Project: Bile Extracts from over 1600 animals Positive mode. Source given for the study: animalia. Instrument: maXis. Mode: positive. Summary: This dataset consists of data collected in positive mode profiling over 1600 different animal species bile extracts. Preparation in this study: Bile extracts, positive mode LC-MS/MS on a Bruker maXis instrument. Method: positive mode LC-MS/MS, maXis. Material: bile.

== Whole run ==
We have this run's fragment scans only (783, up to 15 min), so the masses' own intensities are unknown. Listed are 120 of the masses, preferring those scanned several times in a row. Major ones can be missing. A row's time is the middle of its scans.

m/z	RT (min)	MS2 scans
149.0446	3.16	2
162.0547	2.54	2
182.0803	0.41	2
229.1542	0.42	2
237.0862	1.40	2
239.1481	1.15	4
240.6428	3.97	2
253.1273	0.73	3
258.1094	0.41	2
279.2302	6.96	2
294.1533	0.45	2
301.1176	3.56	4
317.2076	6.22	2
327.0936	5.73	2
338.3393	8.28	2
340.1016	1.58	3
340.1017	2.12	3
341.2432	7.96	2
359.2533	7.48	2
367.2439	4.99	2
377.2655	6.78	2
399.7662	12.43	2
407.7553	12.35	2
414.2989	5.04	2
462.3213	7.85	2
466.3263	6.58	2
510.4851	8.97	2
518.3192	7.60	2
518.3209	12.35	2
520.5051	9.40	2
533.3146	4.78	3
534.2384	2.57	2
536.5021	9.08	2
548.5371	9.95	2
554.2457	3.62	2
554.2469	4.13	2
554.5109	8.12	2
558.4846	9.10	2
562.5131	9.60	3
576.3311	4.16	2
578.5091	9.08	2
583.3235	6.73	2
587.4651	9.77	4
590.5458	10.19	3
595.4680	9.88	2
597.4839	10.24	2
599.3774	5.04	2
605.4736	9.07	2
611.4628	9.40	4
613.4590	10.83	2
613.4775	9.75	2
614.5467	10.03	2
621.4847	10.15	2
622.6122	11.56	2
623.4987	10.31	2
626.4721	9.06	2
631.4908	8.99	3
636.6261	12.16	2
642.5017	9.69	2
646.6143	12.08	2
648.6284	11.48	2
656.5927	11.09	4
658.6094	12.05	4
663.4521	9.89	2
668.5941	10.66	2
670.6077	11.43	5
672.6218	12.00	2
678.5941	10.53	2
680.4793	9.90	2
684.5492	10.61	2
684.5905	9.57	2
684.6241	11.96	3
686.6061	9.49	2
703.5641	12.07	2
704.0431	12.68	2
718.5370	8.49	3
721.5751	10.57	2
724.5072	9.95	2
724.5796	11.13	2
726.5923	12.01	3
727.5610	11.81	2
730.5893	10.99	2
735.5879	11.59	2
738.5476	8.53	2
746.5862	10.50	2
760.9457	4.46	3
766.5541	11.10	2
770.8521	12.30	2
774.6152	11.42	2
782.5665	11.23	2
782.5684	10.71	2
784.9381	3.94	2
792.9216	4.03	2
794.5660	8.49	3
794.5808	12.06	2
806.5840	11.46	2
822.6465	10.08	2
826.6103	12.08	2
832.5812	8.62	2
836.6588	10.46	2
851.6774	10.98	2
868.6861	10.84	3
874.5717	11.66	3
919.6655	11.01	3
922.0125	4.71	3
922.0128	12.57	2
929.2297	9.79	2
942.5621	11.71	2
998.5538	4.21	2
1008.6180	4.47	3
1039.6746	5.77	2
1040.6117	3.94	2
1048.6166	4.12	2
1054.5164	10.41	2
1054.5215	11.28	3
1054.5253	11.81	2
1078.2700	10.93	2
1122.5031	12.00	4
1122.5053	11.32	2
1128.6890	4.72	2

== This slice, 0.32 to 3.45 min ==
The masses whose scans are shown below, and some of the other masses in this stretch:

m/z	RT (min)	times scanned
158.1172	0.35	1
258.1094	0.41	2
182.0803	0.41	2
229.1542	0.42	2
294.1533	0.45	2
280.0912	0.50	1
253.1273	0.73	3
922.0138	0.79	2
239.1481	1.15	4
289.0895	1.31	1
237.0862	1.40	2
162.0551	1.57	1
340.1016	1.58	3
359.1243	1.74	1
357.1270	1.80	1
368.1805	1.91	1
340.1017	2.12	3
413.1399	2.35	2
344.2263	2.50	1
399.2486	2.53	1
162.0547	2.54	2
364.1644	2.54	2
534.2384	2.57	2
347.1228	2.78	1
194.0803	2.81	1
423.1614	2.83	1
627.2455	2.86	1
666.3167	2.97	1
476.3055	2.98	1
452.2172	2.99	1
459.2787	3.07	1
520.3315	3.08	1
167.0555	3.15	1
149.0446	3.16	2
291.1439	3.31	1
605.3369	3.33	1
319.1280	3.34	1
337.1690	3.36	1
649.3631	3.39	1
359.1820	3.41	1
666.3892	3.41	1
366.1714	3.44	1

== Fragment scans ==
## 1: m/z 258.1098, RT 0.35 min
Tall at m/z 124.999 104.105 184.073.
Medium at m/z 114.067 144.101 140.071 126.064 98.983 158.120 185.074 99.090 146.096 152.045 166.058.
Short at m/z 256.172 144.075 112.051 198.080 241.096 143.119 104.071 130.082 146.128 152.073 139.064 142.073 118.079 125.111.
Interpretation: Composition C8H21NO6P+; not identified further.
Peak formulas, by exact mass:
- m/z 184.073 C5H15NO4P+ (loss of C3H6O2)
- m/z 152.045 C4H11NO3P+
- m/z 144.101 C7H14NO2+
- m/z 140.071 C7H10NO2+
- m/z 124.999 C2H6O4P+
- m/z 104.105 C5H14NO+
- m/z 104.071 C4H10NO2+
- m/z 98.983 H4O4P+

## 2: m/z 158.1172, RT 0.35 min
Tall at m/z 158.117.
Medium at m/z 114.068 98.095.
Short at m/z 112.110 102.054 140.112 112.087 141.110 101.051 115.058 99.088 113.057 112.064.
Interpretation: Composition C8H16NO2+; not identified further.
Peak formulas, by exact mass:
- m/z 158.117 C8H16NO2+ precursor
- m/z 112.110 C7H14N+ (loss of CH2O2)
- m/z 102.054 C4H8NO2+ (loss of C4H8)
- m/z 98.095 C6H12N+ (loss of C2H4O2)

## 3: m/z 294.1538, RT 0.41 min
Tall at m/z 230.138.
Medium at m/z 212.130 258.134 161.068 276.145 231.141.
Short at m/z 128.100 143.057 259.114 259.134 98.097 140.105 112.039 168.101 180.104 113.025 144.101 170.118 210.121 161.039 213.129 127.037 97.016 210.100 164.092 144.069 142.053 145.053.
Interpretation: C12H24NO7+; most likely C12H23NO7 as [M+H]+. No structure assigned. Likely class: Carboxylic acids and derivatives.
Peak formulas, by exact mass:
- m/z 276.145 C12H22NO6+ (loss of H2O)
- m/z 259.114 C12H19O6+ (loss of H2O + NH3)
- m/z 258.134 C12H20NO5+ (loss of 2 H2O)
- m/z 230.138 C11H20NO4+ (loss of CH2O2 + H2O)
- m/z 170.118 C9H16NO2+
- m/z 168.101 C9H14NO2+
- m/z 164.092 C6H14NO4+
- m/z 144.101 C7H14NO2+
- m/z 140.105 C8H14NO+
- m/z 127.037 C6H7O3+
- m/z 112.039 C5H6NO2+
- m/z 98.097 C6H12N+

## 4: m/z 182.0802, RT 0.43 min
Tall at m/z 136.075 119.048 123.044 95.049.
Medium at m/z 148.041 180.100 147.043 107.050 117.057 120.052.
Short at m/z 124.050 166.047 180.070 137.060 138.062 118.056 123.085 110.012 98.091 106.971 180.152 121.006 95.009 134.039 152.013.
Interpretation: Tentative: Tyrosine (C9H11NO3, [M+H]+), c1cc(CC(N)C(=O)O)ccc1O, or a close isomer. The spectrum does not separate it from o-Tyrosine (NC(Cc1ccccc1O)C(=O)O).
Peak formulas, by exact mass:
- m/z 147.043 C9H7O2+ (loss of H2O + NH3)
- m/z 136.075 C8H10NO+ (loss of CH2O2)
- m/z 123.044 C7H7O2+ (loss of C2H5NO)
- m/z 119.048 C8H7O+ (loss of CH5NO2)
- m/z 107.050 C7H7O+ (loss of C2H5NO2)
- m/z 95.049 C6H7O+ (loss of C3H5NO2)

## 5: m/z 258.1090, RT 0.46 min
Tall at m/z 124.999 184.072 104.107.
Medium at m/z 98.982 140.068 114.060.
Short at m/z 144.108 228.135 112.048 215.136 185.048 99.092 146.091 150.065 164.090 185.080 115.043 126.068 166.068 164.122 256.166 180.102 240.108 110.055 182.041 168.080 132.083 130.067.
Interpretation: Composition C8H21NO6P+; not identified further.
Peak formulas, by exact mass:
- m/z 184.072 C5H15NO4P+ (loss of C3H6O2)
- m/z 124.999 C2H6O4P+
- m/z 104.107 C5H14NO+
- m/z 98.982 H4O4P+

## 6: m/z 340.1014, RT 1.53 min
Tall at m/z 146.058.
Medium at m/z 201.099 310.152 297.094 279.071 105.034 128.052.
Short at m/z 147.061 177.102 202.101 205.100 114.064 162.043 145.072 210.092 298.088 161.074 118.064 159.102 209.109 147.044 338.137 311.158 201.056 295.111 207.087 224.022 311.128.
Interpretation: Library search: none. No confident formula. Losses from the precursor: HNCO to 297.094. Small ions: 114.064 C4H8N3O+.

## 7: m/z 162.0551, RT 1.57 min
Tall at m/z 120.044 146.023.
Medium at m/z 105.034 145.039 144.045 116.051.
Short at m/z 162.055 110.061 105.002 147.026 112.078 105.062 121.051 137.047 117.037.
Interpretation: Composition C9H8NO2+; not identified further.
Peak formulas, by exact mass:
- m/z 162.055 C9H8NO2+ precursor
- m/z 144.045 C9H6NO+ (loss of H2O)
- m/z 120.044 C7H6NO+ (loss of C2H2O)
- m/z 105.034 C7H5O+ (loss of C2H3NO)

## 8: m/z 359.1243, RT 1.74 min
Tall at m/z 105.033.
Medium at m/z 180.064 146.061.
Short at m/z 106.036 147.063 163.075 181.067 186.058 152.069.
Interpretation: Composition C18H19N2O6+; not identified further.
Peak formulas, by exact mass:
- m/z 180.064 C9H10NO3+
- m/z 146.061 C9H8NO+
- m/z 105.033 C7H5O+

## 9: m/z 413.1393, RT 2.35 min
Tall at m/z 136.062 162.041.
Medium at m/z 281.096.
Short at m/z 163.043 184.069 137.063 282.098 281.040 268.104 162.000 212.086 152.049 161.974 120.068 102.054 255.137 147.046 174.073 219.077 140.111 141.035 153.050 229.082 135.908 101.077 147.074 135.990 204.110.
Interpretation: [M+H]+ of C15H20N6O8. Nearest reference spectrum N6-Threonylcarbamoyladenosine, CC(O)C(NC(=O)Nc1ncnc2c1ncn2C1OC(CO)C(O)C1O)C(=O)O; the fit is partial, so an isomer is as likely.
Peak formulas, by exact mass:
- m/z 102.054 C4H8NO2+

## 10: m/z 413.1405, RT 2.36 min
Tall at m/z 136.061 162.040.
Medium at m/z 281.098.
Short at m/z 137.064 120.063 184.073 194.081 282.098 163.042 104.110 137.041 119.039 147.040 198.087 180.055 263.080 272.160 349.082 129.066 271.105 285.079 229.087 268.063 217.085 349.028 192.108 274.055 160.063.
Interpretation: [M+H]+ of C15H20N6O8. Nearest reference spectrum N6-Threonylcarbamoyladenosine, CC(O)C(NC(=O)Nc1ncnc2c1ncn2C1OC(CO)C(O)C1O)C(=O)O; the fit is partial, so an isomer is as likely.
Peak formulas, by exact mass:
- m/z 281.098 C10H13N6O4+

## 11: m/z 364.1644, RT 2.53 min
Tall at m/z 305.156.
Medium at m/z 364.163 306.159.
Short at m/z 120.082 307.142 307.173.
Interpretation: Tentative composition C21H22N3O3+.

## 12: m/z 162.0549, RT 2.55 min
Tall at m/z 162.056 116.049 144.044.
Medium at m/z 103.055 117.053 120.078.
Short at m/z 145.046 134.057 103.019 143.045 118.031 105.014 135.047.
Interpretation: C9H8NO2+; most likely C9H7NO2 as [M+H]+. No structure assigned.
Peak formulas, by exact mass:
- m/z 162.056 C9H8NO2+ precursor
- m/z 144.044 C9H6NO+ (loss of H2O)
- m/z 116.049 C8H6N+ (loss of CH2O2)
- m/z 103.055 C8H7+ (loss of CHNO2)

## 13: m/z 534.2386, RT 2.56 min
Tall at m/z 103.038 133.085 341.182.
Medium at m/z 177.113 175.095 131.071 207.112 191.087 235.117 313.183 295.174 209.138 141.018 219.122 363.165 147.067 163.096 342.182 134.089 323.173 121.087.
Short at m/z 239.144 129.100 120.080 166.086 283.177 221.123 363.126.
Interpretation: Composition C20H40NO15+; not identified further. Likely class: Organooxygen compounds.
Peak formulas, by exact mass:
- m/z 313.183 C13H29O8+
- m/z 295.174 C13H27O7+
- m/z 239.144 C17H19O+
- m/z 235.117 C10H19O6+
- m/z 219.122 C10H19O5+
- m/z 209.138 C9H21O5+
- m/z 177.113 C8H17O4+
- m/z 175.095 C8H15O4+
- m/z 166.086 C9H12NO2+
- m/z 163.096 C7H15O4+
- m/z 141.018 C6H5O4+
- m/z 133.085 C6H13O3+
- m/z 131.071 C6H11O3+
- m/z 103.038 C4H7O3+

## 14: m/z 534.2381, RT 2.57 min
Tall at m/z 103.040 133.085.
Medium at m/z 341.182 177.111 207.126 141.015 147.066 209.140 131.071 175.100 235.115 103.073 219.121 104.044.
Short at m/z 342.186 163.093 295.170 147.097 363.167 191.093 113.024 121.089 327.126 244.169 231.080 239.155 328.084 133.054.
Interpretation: Composition C20H40NO15+; not identified further.
Peak formulas, by exact mass:
- m/z 328.084 C10H18NO11+
- m/z 327.126 C12H23O10+
- m/z 244.169 C16H22NO+
- m/z 235.115 C10H19O6+
- m/z 231.080 C17H11O+
- m/z 219.121 C10H19O5+
- m/z 177.111 C8H17O4+
- m/z 147.066 C6H11O4+
- m/z 133.085 C6H13O3+
- m/z 131.071 C6H11O3+
- m/z 113.024 C5H5O3+
- m/z 103.040 C4H7O3+

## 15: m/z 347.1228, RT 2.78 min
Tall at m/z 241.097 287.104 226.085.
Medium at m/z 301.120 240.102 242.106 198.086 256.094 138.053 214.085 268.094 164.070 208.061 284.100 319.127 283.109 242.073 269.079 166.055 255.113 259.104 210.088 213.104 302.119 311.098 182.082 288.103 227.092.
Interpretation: C17H19N2O6+; most likely C17H18N2O6 as [M+H]+. No structure assigned.
Chance of each structure for C17H18N2O6 [M+H]+:
- COC(=O)C1=C(C)NC(C)=C(C(=O)OC)C1c1ccc([N+](=O)[O-])cc1 11%
- something else 89%
Peak formulas, by exact mass:
- m/z 319.127 C16H19N2O5+ (loss of CO)
- m/z 311.098 C17H15N2O4+ (loss of 2 H2O)
- m/z 301.120 C16H17N2O4+ (loss of CH2O2)
- m/z 287.104 C15H15N2O4+ (loss of C2H4O2)
- m/z 283.109 C16H15N2O3+ (loss of CH2O2 + H2O)
- m/z 269.079 C16H13O4+ (loss of CH6N2O2)
- m/z 268.094 C16H14NO3+ (loss of CH5NO3)
- m/z 256.094 C15H14NO3+ (loss of C2H5NO3)
- m/z 255.113 C15H15N2O2+ (loss of C2H4O4)
- m/z 241.097 C14H13N2O2+
- m/z 240.102 C15H14NO2+
- m/z 226.085 C14H12NO2+
- m/z 214.085 C13H12NO2+
- m/z 208.061 C10H10NO4+
- m/z 182.082 C9H12NO3+
- m/z 164.070 C9H10NO2+
- m/z 138.053 C7H8NO2+

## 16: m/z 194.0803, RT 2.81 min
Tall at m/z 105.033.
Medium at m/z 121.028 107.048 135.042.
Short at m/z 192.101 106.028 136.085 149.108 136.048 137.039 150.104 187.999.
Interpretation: Composition C10H12NO3+; not identified further.
Peak formulas, by exact mass:
- m/z 135.042 C8H7O2+ (loss of C2H5NO)
- m/z 121.028 C7H5O2+ (loss of C3H7NO)
- m/z 107.048 C7H7O+ (loss of C3H5NO2)
- m/z 106.028 C6H4NO+ (loss of C4H8O2)
- m/z 105.033 C7H5O+ (loss of C3H7NO2)

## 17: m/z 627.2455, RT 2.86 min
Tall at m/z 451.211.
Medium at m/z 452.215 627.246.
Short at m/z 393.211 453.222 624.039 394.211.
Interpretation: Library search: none. Formula candidates: C33H39O12+ 0.12. Losses from the precursor: C6H8O6 to 451.211.

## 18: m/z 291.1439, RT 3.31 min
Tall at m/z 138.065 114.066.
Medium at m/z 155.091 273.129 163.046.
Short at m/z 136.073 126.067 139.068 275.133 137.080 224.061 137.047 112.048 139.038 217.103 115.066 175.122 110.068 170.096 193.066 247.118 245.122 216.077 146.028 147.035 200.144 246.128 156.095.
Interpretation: Tentative composition C14H19N4O3+.
Peak formulas, by exact mass:
- m/z 155.091 C6H11N4O+
- m/z 139.038 C7H7O3+
- m/z 138.065 C6H8N3O+
- m/z 137.080 C6H9N4+
- m/z 136.073 C3H10N3O3+
- m/z 114.066 C4H8N3O+

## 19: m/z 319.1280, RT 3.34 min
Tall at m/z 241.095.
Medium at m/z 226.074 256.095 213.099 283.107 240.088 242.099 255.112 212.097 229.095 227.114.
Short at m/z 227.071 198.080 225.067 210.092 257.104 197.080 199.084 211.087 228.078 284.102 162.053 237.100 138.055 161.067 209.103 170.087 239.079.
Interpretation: C16H19N2O5+; most likely C16H18N2O5 as [M+H]+. No structure assigned.
Chance of each structure for C16H18N2O5 [M+H]+:
- C=CC1=C(C)C(O)(C=C2NC(=O)C(CCC(=O)O)=C2C)NC1=O 9%
- C=CC1=C(C)C(=O)NC1(O)C=C1NC(=O)C(CCC(=O)O)=C1C 8%
- C=CC1=C(C)C(=O)NC1=CC1(O)NC(=O)C(CCC(=O)O)=C1C 5%
- something else 78%
Peak formulas, by exact mass:
- m/z 283.107 C16H15N2O3+ (loss of 2 H2O)
- m/z 256.095 C15H14NO3+ (loss of CH5NO2)
- m/z 255.112 C15H15N2O2+ (loss of CH2O2 + H2O)
- m/z 241.095 C14H13N2O2+ (loss of C2H6O3)
- m/z 237.100 C15H13N2O+
- m/z 229.095 C13H13N2O2+ (loss of C3H6O3)
- m/z 227.071 C14H11O3+ (loss of C2H8N2O2)
- m/z 225.067 C13H9N2O2+
- m/z 211.087 C13H11N2O+
- m/z 210.092 C14H12NO+
- m/z 199.084 C12H11N2O+
- m/z 197.080 C10H13O4+
- m/z 162.053 C9H8NO2+
- m/z 138.055 C7H8NO2+

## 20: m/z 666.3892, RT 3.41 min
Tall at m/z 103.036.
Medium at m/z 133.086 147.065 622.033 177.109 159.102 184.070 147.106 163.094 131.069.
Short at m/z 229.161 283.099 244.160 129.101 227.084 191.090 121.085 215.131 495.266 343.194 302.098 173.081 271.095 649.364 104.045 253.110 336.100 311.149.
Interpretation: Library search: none. No confident formula. Small ions: 121.085 C5H13O3+.

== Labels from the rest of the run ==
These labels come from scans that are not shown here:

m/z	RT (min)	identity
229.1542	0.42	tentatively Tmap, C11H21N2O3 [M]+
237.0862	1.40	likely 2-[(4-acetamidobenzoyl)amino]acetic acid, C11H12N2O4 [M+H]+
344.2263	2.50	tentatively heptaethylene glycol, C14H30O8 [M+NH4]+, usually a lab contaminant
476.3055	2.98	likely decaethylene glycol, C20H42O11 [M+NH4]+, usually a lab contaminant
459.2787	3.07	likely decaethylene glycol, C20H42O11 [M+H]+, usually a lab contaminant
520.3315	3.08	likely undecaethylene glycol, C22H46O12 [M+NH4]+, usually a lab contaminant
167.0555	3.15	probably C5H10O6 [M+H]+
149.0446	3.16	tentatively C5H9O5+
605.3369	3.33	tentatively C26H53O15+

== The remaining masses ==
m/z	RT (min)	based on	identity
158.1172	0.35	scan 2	C8H16NO2+
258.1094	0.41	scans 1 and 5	C8H21NO6P+
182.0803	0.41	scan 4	tentatively Tyrosine or an isomer, C9H11NO3 [M+H]+
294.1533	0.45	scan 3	probably C12H23NO7 [M+H]+
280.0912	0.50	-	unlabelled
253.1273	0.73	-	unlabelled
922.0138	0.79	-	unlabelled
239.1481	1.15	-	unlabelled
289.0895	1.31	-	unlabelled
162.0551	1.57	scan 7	C9H8NO2+
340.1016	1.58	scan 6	unlabelled
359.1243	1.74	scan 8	C18H19N2O6+
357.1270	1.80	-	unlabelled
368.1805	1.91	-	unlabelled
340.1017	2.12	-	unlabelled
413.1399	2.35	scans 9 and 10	tentatively N6-Threonylcarbamoyladenosine or an isomer, C15H20N6O8 [M+H]+
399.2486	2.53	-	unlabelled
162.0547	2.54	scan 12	probably C9H7NO2 [M+H]+
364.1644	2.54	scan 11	tentatively C21H22N3O3+
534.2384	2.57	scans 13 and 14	C20H40NO15+
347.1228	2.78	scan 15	probably C17H18N2O6 [M+H]+
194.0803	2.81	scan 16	C10H12NO3+
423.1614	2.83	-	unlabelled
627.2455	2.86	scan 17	unlabelled
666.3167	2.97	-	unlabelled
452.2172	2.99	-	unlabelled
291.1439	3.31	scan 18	tentatively C14H19N4O3+
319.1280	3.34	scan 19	probably C16H18N2O5 [M+H]+
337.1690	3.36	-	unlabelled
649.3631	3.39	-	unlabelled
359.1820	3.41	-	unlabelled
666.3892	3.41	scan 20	unlabelled
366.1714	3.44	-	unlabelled